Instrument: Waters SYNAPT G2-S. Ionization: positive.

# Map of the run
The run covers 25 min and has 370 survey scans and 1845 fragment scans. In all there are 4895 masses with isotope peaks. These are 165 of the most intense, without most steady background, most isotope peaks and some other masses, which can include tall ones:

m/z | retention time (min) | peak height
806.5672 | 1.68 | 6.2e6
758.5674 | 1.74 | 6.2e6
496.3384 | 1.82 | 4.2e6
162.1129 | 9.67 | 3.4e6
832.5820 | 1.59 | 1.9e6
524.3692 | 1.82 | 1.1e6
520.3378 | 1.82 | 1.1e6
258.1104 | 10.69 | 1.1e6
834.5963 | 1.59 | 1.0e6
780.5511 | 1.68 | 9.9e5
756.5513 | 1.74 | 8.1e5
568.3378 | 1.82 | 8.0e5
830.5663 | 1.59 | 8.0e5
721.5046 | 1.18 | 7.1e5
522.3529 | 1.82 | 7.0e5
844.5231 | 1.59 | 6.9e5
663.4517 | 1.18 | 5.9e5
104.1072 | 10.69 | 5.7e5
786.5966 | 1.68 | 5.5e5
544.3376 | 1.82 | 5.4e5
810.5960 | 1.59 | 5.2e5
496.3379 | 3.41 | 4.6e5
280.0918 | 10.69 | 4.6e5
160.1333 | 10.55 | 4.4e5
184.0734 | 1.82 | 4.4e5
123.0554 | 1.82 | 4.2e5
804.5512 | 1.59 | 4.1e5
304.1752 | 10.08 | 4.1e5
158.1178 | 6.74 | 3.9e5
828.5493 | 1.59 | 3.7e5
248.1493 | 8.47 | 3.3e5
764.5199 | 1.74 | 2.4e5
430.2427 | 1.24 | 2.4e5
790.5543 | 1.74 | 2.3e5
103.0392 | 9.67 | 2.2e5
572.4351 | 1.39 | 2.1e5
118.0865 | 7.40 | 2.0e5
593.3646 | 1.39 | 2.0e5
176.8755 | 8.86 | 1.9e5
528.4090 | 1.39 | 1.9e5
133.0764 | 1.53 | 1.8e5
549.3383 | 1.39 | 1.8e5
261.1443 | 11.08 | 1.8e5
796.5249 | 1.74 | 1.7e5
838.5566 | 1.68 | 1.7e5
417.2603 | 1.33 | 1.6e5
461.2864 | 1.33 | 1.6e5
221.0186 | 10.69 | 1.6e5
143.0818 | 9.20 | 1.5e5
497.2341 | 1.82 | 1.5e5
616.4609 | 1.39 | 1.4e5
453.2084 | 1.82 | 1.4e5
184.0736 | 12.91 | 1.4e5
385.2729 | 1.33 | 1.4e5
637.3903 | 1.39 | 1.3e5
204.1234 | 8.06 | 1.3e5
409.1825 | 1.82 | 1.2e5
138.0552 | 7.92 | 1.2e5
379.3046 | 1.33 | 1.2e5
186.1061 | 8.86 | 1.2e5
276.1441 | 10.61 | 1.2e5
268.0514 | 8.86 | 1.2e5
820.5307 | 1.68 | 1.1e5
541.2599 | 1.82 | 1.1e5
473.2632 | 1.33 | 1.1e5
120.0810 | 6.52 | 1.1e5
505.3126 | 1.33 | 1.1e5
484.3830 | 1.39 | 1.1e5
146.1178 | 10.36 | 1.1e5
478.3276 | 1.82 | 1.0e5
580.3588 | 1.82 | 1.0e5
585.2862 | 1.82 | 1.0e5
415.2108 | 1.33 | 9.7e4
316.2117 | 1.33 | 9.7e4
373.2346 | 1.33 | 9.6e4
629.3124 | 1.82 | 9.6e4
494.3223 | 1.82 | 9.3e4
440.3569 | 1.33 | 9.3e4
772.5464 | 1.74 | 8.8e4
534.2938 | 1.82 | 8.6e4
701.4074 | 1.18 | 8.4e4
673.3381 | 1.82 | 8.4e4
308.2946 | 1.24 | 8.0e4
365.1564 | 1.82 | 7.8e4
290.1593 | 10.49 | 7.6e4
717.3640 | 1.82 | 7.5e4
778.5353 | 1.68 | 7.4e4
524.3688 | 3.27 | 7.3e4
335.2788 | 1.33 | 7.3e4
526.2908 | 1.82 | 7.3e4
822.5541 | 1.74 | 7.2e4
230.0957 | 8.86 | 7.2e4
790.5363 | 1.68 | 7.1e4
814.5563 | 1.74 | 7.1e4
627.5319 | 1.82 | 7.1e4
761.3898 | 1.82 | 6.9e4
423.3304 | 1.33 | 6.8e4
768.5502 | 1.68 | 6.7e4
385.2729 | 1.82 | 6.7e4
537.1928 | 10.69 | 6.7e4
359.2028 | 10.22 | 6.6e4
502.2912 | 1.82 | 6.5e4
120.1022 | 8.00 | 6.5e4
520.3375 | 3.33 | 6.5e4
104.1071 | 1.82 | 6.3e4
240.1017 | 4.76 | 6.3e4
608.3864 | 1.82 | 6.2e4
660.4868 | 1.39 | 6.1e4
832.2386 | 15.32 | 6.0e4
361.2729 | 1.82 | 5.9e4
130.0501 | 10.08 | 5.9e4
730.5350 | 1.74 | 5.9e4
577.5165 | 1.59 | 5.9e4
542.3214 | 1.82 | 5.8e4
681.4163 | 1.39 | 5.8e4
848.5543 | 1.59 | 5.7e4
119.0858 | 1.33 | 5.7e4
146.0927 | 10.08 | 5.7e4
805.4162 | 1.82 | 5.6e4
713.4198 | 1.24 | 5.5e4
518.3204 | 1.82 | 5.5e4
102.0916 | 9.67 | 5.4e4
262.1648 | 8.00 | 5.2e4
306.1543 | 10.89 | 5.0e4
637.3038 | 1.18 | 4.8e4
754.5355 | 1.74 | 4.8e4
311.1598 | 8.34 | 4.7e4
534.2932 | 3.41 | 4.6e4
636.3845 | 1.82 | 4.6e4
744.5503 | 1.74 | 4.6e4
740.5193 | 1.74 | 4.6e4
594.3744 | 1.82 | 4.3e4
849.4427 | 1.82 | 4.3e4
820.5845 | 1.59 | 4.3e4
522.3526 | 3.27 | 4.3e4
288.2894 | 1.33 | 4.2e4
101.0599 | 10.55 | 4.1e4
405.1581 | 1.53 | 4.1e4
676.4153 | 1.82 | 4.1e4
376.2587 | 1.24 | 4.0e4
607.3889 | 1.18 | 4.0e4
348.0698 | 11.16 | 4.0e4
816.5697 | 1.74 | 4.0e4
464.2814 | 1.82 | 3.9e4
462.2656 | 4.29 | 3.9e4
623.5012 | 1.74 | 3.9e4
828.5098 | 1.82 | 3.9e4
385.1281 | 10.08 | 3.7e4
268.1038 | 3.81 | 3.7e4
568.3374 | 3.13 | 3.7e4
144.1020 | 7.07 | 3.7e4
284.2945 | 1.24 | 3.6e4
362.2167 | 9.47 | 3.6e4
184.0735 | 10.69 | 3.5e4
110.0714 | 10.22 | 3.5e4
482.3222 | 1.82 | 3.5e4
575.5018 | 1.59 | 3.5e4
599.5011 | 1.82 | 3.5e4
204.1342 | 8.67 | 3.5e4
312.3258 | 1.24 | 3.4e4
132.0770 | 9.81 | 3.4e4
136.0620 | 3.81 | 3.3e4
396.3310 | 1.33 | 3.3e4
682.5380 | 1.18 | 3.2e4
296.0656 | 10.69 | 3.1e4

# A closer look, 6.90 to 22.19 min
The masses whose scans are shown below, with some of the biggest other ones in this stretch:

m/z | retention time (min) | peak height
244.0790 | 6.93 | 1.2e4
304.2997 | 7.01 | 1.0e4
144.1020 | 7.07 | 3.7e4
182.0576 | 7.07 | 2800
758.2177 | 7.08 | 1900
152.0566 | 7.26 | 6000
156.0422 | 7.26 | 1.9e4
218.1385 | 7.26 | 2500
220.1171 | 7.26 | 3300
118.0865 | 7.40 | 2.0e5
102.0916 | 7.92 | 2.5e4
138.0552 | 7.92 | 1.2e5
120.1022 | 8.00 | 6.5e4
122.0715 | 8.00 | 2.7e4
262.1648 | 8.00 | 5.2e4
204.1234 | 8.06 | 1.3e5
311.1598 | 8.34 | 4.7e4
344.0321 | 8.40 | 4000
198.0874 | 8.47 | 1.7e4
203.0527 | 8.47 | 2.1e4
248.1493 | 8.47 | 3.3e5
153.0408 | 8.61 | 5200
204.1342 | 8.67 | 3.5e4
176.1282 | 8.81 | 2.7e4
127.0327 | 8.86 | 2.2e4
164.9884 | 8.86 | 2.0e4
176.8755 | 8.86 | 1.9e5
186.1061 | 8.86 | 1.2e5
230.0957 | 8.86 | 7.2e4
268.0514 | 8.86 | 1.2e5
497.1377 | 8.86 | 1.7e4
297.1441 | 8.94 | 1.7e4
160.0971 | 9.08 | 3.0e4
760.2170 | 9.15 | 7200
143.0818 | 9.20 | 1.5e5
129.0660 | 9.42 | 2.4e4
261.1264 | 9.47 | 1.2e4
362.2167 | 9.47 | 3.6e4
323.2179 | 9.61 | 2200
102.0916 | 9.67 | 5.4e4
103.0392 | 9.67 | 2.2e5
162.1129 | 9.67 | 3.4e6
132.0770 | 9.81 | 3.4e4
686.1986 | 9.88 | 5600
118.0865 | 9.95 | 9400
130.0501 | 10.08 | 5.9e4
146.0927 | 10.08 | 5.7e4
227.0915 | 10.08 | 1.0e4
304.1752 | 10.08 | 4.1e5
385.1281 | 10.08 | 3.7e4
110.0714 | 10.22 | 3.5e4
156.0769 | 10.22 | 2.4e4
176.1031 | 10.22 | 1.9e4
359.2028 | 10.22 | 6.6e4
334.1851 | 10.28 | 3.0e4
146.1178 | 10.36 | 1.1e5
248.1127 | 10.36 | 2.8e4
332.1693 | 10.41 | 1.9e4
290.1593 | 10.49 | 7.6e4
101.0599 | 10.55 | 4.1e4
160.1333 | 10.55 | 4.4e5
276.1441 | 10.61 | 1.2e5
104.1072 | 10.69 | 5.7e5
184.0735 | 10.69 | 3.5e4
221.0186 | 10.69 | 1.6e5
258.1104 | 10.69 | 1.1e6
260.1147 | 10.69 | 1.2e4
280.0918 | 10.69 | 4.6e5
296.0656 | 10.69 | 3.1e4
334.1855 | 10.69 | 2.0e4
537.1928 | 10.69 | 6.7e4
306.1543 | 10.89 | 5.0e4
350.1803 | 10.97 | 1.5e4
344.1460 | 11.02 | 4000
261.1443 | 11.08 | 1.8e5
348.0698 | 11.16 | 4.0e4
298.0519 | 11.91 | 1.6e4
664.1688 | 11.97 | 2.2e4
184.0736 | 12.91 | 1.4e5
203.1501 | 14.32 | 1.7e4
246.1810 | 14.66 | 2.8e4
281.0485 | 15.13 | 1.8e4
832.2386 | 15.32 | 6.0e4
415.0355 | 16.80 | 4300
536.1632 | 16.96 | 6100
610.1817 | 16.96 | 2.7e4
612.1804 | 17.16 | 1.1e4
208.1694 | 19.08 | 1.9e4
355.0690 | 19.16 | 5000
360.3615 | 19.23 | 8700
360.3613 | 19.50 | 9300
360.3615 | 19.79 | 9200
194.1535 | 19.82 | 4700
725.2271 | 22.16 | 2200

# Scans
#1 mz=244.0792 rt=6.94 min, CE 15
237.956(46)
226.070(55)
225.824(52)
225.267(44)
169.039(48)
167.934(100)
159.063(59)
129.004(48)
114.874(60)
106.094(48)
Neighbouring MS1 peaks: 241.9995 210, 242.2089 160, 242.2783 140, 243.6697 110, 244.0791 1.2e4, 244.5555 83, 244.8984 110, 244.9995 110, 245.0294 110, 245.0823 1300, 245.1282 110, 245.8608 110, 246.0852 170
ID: Mass differences fit H2O to 226.070.

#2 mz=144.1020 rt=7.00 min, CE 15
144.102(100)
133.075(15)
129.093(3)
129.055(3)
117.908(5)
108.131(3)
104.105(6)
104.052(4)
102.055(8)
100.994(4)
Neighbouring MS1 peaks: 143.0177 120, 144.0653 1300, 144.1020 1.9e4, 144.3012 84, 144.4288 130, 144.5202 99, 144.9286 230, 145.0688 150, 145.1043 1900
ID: Tentative composition C7H14NO2+. A better scan would help confirm this.

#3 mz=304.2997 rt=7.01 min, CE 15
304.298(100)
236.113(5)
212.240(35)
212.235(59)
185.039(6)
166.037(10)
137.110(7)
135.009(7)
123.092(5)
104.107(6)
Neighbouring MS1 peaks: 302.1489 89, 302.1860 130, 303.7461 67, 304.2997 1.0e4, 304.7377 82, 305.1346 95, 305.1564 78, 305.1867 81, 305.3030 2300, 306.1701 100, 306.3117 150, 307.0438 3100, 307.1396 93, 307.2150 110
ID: Tentative composition C21H38N+.

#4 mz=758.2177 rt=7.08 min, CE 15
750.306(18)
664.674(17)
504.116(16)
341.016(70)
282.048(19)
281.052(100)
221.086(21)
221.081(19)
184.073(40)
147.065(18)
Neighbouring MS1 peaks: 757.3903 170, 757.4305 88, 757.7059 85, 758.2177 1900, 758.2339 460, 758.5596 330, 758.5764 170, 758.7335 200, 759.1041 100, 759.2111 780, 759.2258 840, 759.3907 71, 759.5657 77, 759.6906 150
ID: Likely siloxane background ion. A better scan would help confirm this. Confidence 0.93. The spectrum may be mixed.

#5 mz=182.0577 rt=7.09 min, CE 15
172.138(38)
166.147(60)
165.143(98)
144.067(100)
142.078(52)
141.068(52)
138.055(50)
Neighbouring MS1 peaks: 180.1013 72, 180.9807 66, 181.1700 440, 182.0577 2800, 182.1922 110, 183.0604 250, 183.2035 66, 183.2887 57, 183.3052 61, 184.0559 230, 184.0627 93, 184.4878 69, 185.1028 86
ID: Tentative composition C7H13KNO2+. This ion alone may not settle the call. Much of the strong signal is not assigned to this ion.

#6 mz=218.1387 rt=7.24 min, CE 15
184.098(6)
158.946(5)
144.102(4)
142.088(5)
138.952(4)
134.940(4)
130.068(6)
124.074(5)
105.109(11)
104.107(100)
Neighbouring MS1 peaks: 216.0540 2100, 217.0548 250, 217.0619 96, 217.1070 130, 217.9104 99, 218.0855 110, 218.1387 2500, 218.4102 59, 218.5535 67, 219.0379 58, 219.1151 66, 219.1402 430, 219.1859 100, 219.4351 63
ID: The ion is C10H20NO4+. A better scan would help confirm this. Confidence 0.91.
Annotated peaks: m/z 184.098 C9H14NO3+ | m/z 144.102 C7H14NO2+ | m/z 104.107 C5H14NO+

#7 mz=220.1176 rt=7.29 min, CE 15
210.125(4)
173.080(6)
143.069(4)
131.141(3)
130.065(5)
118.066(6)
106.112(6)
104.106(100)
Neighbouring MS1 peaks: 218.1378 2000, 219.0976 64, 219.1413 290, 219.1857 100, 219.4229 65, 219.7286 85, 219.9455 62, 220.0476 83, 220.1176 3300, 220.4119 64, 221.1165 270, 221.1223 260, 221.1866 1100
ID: The ion is C9H18NO5+. A better scan would help confirm this.

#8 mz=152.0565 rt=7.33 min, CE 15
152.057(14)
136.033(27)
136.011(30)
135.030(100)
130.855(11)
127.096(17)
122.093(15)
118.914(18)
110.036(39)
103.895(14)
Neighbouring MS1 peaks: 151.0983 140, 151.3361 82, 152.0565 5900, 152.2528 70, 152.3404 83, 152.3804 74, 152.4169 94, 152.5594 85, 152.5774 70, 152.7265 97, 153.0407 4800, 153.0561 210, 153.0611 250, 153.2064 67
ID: The ion is C5H6N5O+. Much of the strong signal is not assigned to this ion.

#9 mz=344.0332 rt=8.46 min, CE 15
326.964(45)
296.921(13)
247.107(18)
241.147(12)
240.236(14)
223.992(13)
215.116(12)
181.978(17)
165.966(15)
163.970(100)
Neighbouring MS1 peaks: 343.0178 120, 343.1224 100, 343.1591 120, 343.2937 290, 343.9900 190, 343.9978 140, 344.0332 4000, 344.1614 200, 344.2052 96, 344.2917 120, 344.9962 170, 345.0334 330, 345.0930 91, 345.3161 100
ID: Mass differences fit C6H12O6 to 163.970.

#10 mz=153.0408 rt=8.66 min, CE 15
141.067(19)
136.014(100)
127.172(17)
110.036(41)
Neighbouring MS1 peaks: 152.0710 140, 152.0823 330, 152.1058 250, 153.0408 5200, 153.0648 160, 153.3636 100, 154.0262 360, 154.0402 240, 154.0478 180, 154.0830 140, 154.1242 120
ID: Tentatively Oxypurinol, O=c1nc2[nH][nH]cc-2c(=O)[nH]1 or a related isomer (C5H4N4O2, [M+H]+). Confidence 0.53.
Chance of each structure for C5H4N4O2 [M+H]+: 48% Oxypurinol, O=c1nc2[nH][nH]cc-2c(=O)[nH]1 | 52% not listed
Annotated peaks: m/z 110.036 C4H4N3O+

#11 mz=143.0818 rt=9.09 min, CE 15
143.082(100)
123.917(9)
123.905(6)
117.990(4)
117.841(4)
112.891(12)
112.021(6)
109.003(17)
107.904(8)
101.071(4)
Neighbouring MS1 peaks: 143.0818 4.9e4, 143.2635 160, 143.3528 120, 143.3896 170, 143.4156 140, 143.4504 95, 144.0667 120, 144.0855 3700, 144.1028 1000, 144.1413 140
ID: Mass differences fit C2H2O to 101.071. Low-mass fragments fit 101.071 C4H9N2O+.

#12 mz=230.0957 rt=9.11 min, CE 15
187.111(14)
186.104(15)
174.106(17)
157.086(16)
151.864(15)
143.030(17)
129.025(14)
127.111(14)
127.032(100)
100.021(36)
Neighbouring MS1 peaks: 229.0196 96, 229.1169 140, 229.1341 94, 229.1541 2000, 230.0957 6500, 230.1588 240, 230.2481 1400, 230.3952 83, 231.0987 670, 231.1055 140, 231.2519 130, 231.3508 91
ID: The ion is C9H16N3O2S+. Confidence 0.95.
Annotated peaks: m/z 174.106 C7H16N3S+ | m/z 127.032 C5H7N2S+ | m/z 100.021 C4H6NS+

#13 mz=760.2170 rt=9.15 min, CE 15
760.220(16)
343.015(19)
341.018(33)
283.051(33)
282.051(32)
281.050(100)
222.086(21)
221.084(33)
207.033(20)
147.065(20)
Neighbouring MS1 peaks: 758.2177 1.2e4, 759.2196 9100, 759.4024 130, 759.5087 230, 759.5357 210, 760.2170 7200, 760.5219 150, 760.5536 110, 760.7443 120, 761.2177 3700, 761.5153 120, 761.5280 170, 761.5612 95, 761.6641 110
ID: Likely siloxane background ion. Confidence 0.95.

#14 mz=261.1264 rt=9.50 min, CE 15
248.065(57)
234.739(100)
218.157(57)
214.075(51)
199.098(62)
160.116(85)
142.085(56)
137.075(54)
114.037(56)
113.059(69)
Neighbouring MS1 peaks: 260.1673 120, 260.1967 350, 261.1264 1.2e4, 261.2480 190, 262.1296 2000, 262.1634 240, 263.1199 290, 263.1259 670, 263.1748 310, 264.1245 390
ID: No confident match or formula.

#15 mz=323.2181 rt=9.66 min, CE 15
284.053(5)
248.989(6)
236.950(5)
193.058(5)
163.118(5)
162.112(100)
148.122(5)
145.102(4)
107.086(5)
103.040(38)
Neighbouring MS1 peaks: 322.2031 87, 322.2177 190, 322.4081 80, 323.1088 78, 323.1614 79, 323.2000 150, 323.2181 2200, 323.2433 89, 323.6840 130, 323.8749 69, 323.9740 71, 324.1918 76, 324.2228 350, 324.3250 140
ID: The ion at 162.112 would be the monomer if this is a proton-bound dimer. Low-mass fragments fit 107.086 C8H11+, 103.040 C4H7O3+.

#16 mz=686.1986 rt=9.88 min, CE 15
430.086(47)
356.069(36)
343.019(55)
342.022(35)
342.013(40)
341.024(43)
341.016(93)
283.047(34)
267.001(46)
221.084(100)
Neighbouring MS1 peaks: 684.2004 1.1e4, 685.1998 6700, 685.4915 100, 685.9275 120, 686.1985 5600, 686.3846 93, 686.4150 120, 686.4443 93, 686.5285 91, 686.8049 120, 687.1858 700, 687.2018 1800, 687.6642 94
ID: Ranked ion formulas (unconfirmed): C33H37NO13P+, score 0.28.

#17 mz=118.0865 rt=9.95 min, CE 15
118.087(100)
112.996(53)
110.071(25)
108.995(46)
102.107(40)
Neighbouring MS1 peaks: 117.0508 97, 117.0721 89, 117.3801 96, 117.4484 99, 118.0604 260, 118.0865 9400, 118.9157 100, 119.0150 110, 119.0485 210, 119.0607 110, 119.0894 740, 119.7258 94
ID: Tentative composition C5H12NO2+. Much of the strong signal is not assigned to this ion.

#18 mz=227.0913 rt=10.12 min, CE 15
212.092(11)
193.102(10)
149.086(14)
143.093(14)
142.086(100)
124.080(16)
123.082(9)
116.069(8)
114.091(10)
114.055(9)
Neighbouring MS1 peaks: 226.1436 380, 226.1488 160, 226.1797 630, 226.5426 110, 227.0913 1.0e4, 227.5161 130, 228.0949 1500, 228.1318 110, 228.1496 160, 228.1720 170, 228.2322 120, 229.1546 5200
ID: Low-mass fragments fit 123.082 C8H11O+.

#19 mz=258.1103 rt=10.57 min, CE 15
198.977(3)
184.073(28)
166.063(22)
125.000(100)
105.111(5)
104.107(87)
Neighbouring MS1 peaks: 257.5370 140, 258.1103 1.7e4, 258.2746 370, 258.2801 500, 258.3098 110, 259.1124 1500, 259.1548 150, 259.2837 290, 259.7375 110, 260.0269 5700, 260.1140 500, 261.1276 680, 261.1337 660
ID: The ion is C8H21NO6P+. Confidence 1.00.
Annotated peaks: m/z 184.073 C5H15NO4P+ | m/z 166.063 C5H13NO3P+ | m/z 125.000 C2H6O4P+ | m/z 104.107 C5H14NO+

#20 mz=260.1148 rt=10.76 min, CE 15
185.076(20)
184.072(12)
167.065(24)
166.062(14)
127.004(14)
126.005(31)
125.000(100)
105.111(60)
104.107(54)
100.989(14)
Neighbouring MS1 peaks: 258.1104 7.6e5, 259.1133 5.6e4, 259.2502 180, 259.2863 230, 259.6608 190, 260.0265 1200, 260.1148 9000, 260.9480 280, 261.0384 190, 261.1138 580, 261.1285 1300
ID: Low-mass fragments fit 127.004 C5H3O4+, 104.107 C5H14NO+. Possible markers: 104.107 (choline).

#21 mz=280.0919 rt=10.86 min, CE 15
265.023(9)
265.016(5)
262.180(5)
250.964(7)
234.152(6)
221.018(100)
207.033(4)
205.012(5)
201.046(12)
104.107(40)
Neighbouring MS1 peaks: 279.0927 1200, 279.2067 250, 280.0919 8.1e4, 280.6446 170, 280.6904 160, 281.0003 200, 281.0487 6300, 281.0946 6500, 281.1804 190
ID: This mass peaks at the same time as that of scan 19, and together they fit one molecule, C8H20NO6P, as [M+H]+ there and [M+Na]+ here. Tentatively Glycero-3-phosphocholine, C[N+](C)(C)CCOP(=O)([O-])OCC(O)CO (C8H20NO6P, [M+Na]+). A better scan would help confirm this. Confidence 0.57.
Chance of each structure for C8H20NO6P [M+Na]+: 57% Glycero-3-phosphocholine, C[N+](C)(C)CCOP(=O)([O-])OCC(O)CO | 16% beta-glycerylphosphocholine, C[N+](C)(C)CCOP(=O)([O-])OC(CO)CO | 27% not listed
Annotated peaks: m/z 221.018 C5H11NaO6P+ | m/z 104.107 C5H14NO+

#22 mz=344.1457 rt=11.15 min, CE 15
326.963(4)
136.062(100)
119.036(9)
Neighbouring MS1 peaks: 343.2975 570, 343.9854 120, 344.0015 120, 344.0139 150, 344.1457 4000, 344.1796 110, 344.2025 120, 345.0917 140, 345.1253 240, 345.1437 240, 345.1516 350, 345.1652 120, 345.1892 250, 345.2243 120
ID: Unknown.

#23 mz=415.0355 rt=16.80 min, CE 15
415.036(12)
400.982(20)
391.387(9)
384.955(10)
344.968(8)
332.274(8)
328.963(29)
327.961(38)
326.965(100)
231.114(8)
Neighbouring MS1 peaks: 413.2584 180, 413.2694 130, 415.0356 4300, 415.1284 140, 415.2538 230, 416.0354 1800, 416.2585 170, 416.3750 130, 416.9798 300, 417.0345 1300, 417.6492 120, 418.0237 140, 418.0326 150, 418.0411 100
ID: No annotation.

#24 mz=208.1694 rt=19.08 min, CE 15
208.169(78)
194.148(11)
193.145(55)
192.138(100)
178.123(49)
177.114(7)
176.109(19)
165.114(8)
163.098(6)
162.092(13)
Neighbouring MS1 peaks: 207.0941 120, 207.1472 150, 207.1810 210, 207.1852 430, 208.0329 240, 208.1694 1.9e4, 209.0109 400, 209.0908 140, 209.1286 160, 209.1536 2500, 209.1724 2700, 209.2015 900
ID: Tentative composition C13H22NO+. Confidence 0.57.
Chance of each structure for C13H21NO [M+H]+: 13% CC(C)(C)c1ccc(O)c(C(C)(C)C)n1 (in silico) | 87% not listed
Annotated peaks: m/z 208.169 precursor | m/z 193.145 C12H19NO+• | m/z 192.138 C12H18NO+ | m/z 178.123 C11H16NO+

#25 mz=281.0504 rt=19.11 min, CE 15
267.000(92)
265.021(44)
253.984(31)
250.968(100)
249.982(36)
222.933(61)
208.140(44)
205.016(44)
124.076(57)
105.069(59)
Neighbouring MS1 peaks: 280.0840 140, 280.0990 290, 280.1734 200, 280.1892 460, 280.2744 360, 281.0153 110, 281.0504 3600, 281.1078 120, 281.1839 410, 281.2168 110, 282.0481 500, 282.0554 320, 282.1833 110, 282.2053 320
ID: No confident match or formula.

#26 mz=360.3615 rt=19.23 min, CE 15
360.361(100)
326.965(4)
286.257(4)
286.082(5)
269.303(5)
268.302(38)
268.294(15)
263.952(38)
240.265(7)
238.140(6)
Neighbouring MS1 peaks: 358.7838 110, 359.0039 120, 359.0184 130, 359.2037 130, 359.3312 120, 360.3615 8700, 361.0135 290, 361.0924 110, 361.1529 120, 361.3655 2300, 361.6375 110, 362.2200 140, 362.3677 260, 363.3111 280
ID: Tentatively Cetalkonium, CCCCCCCCCCCCCCCC[N+](C)(C)Cc1ccccc1 or a related isomer (C25H46N, [M]+).

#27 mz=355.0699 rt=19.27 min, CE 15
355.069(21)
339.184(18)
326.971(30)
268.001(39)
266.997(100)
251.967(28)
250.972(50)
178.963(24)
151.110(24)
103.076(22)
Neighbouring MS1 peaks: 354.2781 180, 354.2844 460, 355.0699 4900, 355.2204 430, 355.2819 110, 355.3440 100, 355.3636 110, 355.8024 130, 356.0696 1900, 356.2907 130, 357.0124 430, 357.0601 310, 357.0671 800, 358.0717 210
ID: Low-mass fragments fit 103.076 C5H11O2+.

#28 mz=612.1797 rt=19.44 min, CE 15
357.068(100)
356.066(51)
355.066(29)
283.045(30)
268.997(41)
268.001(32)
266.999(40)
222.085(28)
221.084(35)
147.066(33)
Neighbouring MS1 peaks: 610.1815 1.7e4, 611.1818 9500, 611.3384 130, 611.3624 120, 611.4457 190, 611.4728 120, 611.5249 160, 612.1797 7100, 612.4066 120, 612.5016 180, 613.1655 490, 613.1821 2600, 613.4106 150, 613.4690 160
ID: Likely siloxane background ion. A better scan would help confirm this. Confidence 0.93.

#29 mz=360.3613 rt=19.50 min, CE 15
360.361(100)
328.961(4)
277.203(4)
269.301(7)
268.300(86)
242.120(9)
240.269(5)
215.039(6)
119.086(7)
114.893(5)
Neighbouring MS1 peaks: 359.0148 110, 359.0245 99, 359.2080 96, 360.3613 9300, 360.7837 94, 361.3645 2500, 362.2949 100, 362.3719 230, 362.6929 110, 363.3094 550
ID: Cetalkonium, CCCCCCCCCCCCCCCC[N+](C)(C)Cc1ccccc1 or a close isomer (C25H46N, [M]+). Confidence 0.94. Likely class: Benzene and substituted derivatives.
Chance of each structure for C25H46N [M]+: 43% Cetalkonium, CCCCCCCCCCCCCCCC[N+](C)(C)Cc1ccccc1 | 57% not listed
Annotated peaks: m/z 360.361 precursor | m/z 268.300 C18H38N+ | m/z 240.269 C16H34N+ | m/z 119.086 C9H11+

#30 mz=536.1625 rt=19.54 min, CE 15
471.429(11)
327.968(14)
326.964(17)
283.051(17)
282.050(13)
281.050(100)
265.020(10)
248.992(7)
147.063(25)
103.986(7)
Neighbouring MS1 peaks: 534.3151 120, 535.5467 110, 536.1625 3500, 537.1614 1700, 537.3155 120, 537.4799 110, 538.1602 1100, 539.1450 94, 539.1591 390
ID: Likely siloxane background ion. A better scan would help confirm this. Confidence 0.93.

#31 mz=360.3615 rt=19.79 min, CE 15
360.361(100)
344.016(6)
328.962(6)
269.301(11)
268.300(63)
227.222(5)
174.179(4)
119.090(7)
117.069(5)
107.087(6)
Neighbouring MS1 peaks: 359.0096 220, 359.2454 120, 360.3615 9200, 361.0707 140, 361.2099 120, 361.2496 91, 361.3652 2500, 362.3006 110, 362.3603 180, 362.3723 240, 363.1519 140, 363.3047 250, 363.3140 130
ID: Tentatively Cetalkonium, CCCCCCCCCCCCCCCC[N+](C)(C)Cc1ccccc1 or a related isomer (C25H46N, [M]+). Confidence 0.61. Likely class: Benzene and substituted derivatives.
Annotated peaks: m/z 360.361 precursor | m/z 268.300 C18H38N+ | m/z 117.069 C9H9+ | m/z 107.087 C8H11+

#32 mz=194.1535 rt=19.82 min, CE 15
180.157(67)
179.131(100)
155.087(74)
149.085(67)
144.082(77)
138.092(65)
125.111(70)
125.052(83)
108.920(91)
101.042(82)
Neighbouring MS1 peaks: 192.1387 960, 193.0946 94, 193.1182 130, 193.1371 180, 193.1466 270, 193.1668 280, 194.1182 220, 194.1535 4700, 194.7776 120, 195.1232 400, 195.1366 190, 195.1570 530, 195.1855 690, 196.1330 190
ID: Tentative composition C12H20NO+. Much of the strong signal is not assigned to this ion.

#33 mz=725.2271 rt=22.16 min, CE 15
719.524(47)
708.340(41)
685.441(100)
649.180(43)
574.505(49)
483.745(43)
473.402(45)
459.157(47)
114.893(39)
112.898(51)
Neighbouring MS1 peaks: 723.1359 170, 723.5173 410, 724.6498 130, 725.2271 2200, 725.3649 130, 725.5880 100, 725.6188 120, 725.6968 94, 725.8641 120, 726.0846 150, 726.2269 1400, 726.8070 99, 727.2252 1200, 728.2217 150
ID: Tentative composition C33H41O18+. Much of the strong signal is not assigned to this ion.

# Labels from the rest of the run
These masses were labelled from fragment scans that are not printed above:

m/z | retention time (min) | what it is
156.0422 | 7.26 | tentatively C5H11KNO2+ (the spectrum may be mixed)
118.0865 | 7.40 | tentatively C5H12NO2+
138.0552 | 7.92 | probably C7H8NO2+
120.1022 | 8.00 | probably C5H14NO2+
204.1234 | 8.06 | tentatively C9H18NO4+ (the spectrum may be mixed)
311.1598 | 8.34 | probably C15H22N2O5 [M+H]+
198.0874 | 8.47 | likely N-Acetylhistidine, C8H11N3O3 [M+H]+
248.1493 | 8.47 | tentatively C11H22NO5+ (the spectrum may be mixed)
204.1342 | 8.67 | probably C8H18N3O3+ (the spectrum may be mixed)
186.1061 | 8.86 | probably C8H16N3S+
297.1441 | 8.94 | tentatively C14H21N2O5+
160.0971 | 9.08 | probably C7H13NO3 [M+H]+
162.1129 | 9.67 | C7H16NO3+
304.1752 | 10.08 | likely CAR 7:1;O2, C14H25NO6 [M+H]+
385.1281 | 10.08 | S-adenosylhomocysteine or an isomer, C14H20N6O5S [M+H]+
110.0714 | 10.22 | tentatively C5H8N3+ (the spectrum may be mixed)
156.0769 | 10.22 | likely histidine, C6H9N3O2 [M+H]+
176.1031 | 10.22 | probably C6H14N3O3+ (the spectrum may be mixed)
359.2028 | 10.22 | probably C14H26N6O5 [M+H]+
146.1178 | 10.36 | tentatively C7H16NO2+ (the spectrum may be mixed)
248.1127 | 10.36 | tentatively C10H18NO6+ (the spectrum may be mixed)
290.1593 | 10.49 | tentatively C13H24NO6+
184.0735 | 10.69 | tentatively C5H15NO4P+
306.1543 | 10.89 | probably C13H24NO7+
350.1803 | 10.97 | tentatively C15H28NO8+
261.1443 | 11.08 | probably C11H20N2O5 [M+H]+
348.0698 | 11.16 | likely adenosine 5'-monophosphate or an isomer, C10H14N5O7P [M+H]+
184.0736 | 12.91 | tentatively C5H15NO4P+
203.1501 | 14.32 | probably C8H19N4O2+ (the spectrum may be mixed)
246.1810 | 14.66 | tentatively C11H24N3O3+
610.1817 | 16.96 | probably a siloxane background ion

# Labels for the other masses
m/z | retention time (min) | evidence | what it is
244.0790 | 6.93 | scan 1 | not assigned
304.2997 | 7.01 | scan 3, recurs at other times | tentatively C21H38N+ (perhaps background, or a peak's tail)
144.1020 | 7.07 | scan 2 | tentatively C7H14NO2+
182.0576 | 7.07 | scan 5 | tentatively C7H13KNO2+ (the spectrum may be mixed)
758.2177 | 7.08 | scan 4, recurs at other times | probably a siloxane background ion (perhaps background, or a peak's tail)
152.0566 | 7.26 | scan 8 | probably C5H6N5O+ (the spectrum may be mixed)
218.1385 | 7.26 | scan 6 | probably C10H20NO4+
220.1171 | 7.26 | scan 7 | probably C9H18NO5+
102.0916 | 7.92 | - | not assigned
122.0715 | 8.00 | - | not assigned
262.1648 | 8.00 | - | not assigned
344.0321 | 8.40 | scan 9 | not assigned
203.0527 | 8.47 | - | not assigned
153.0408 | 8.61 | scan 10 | tentatively Oxypurinol or an isomer, C5H4N4O2 [M+H]+
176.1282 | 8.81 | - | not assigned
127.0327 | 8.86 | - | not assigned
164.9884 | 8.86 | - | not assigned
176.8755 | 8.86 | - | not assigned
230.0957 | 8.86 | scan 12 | C9H16N3O2S+, which with 268.0514 and 497.1377 fits [M+H]+ of C9H15N3O2S
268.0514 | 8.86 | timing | probably [M+K]+ of the molecule that gives 230.0957 (C9H15N3O2S)
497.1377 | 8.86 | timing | probably [2M+K]+ of the molecule that gives 230.0957 (C9H15N3O2S)
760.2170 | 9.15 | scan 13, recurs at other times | probably a siloxane background ion (perhaps background, or a peak's tail)
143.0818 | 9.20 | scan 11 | not assigned
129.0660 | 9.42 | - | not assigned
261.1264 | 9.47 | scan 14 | not assigned
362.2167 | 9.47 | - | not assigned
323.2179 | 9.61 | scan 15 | not assigned
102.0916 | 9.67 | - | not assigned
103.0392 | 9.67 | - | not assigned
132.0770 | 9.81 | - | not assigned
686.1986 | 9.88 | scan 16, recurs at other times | not assigned (perhaps background, or a peak's tail)
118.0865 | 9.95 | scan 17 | tentatively C5H12NO2+ (the spectrum may be mixed)
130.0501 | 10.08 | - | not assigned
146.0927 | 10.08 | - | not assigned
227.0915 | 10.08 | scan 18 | not assigned
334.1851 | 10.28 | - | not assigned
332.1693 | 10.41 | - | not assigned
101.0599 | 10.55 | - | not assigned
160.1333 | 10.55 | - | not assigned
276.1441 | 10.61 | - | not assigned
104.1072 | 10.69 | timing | probably an in-source fragment of the molecule that gives 280.0918 (tentatively Glycero-3-phosphocholine)
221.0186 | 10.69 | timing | probably an in-source fragment of the molecule that gives 280.0918 (tentatively Glycero-3-phosphocholine)
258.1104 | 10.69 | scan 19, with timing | probably [M+H]+ of the molecule that gives 280.0918 (tentatively Glycero-3-phosphocholine)
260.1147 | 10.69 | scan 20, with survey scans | probably an isotope peak of 258.1104
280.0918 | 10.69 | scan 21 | tentatively Glycero-3-phosphocholine, C8H20NO6P [M+Na]+
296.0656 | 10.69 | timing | probably [M+K]+ of the molecule that gives 280.0918 (tentatively Glycero-3-phosphocholine)
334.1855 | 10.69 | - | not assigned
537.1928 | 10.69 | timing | probably [2M+Na]+ of the molecule that gives 280.0918 (tentatively Glycero-3-phosphocholine)
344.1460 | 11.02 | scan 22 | not assigned
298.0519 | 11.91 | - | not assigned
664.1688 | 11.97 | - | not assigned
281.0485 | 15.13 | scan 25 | not assigned
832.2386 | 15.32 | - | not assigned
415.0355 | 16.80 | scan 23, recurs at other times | not assigned (perhaps background, or a peak's tail)
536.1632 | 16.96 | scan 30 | probably a siloxane background ion
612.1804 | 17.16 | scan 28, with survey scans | probably an isotope peak of 610.1817
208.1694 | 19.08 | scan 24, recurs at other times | tentatively C13H22NO+ (perhaps background, or a peak's tail)
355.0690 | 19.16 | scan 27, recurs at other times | not assigned (perhaps background, or a peak's tail)
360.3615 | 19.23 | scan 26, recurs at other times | tentatively Cetalkonium or an isomer, C25H46N [M]+, usually a lab contaminant (perhaps background, or a peak's tail)
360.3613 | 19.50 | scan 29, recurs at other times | Cetalkonium or an isomer, C25H46N [M]+, usually a lab contaminant (perhaps background, or a peak's tail)
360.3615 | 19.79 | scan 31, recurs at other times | tentatively Cetalkonium or an isomer, C25H46N [M]+, usually a lab contaminant (perhaps background, or a peak's tail)
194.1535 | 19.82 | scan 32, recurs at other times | tentatively C12H20NO+ (the spectrum may be mixed) (perhaps background, or a peak's tail)
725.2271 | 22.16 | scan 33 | tentatively C33H41O18+ (the spectrum may be mixed)

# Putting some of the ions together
- At 8.86 min, 3 masses probably come from one molecule, C9H15N3O2S: 230.0957 [M+H]+, 268.0514 [M+K]+ and 497.1377 [2M+K]+.
- At 10.69 min, 6 masses probably come from one molecule, tentatively Glycero-3-phosphocholine (C8H20NO6P): 280.0918 [M+Na]+, 258.1104 [M+H]+, 296.0656 [M+K]+, 537.1928 [2M+Na]+, 104.1072 fragment and 221.0186 fragment.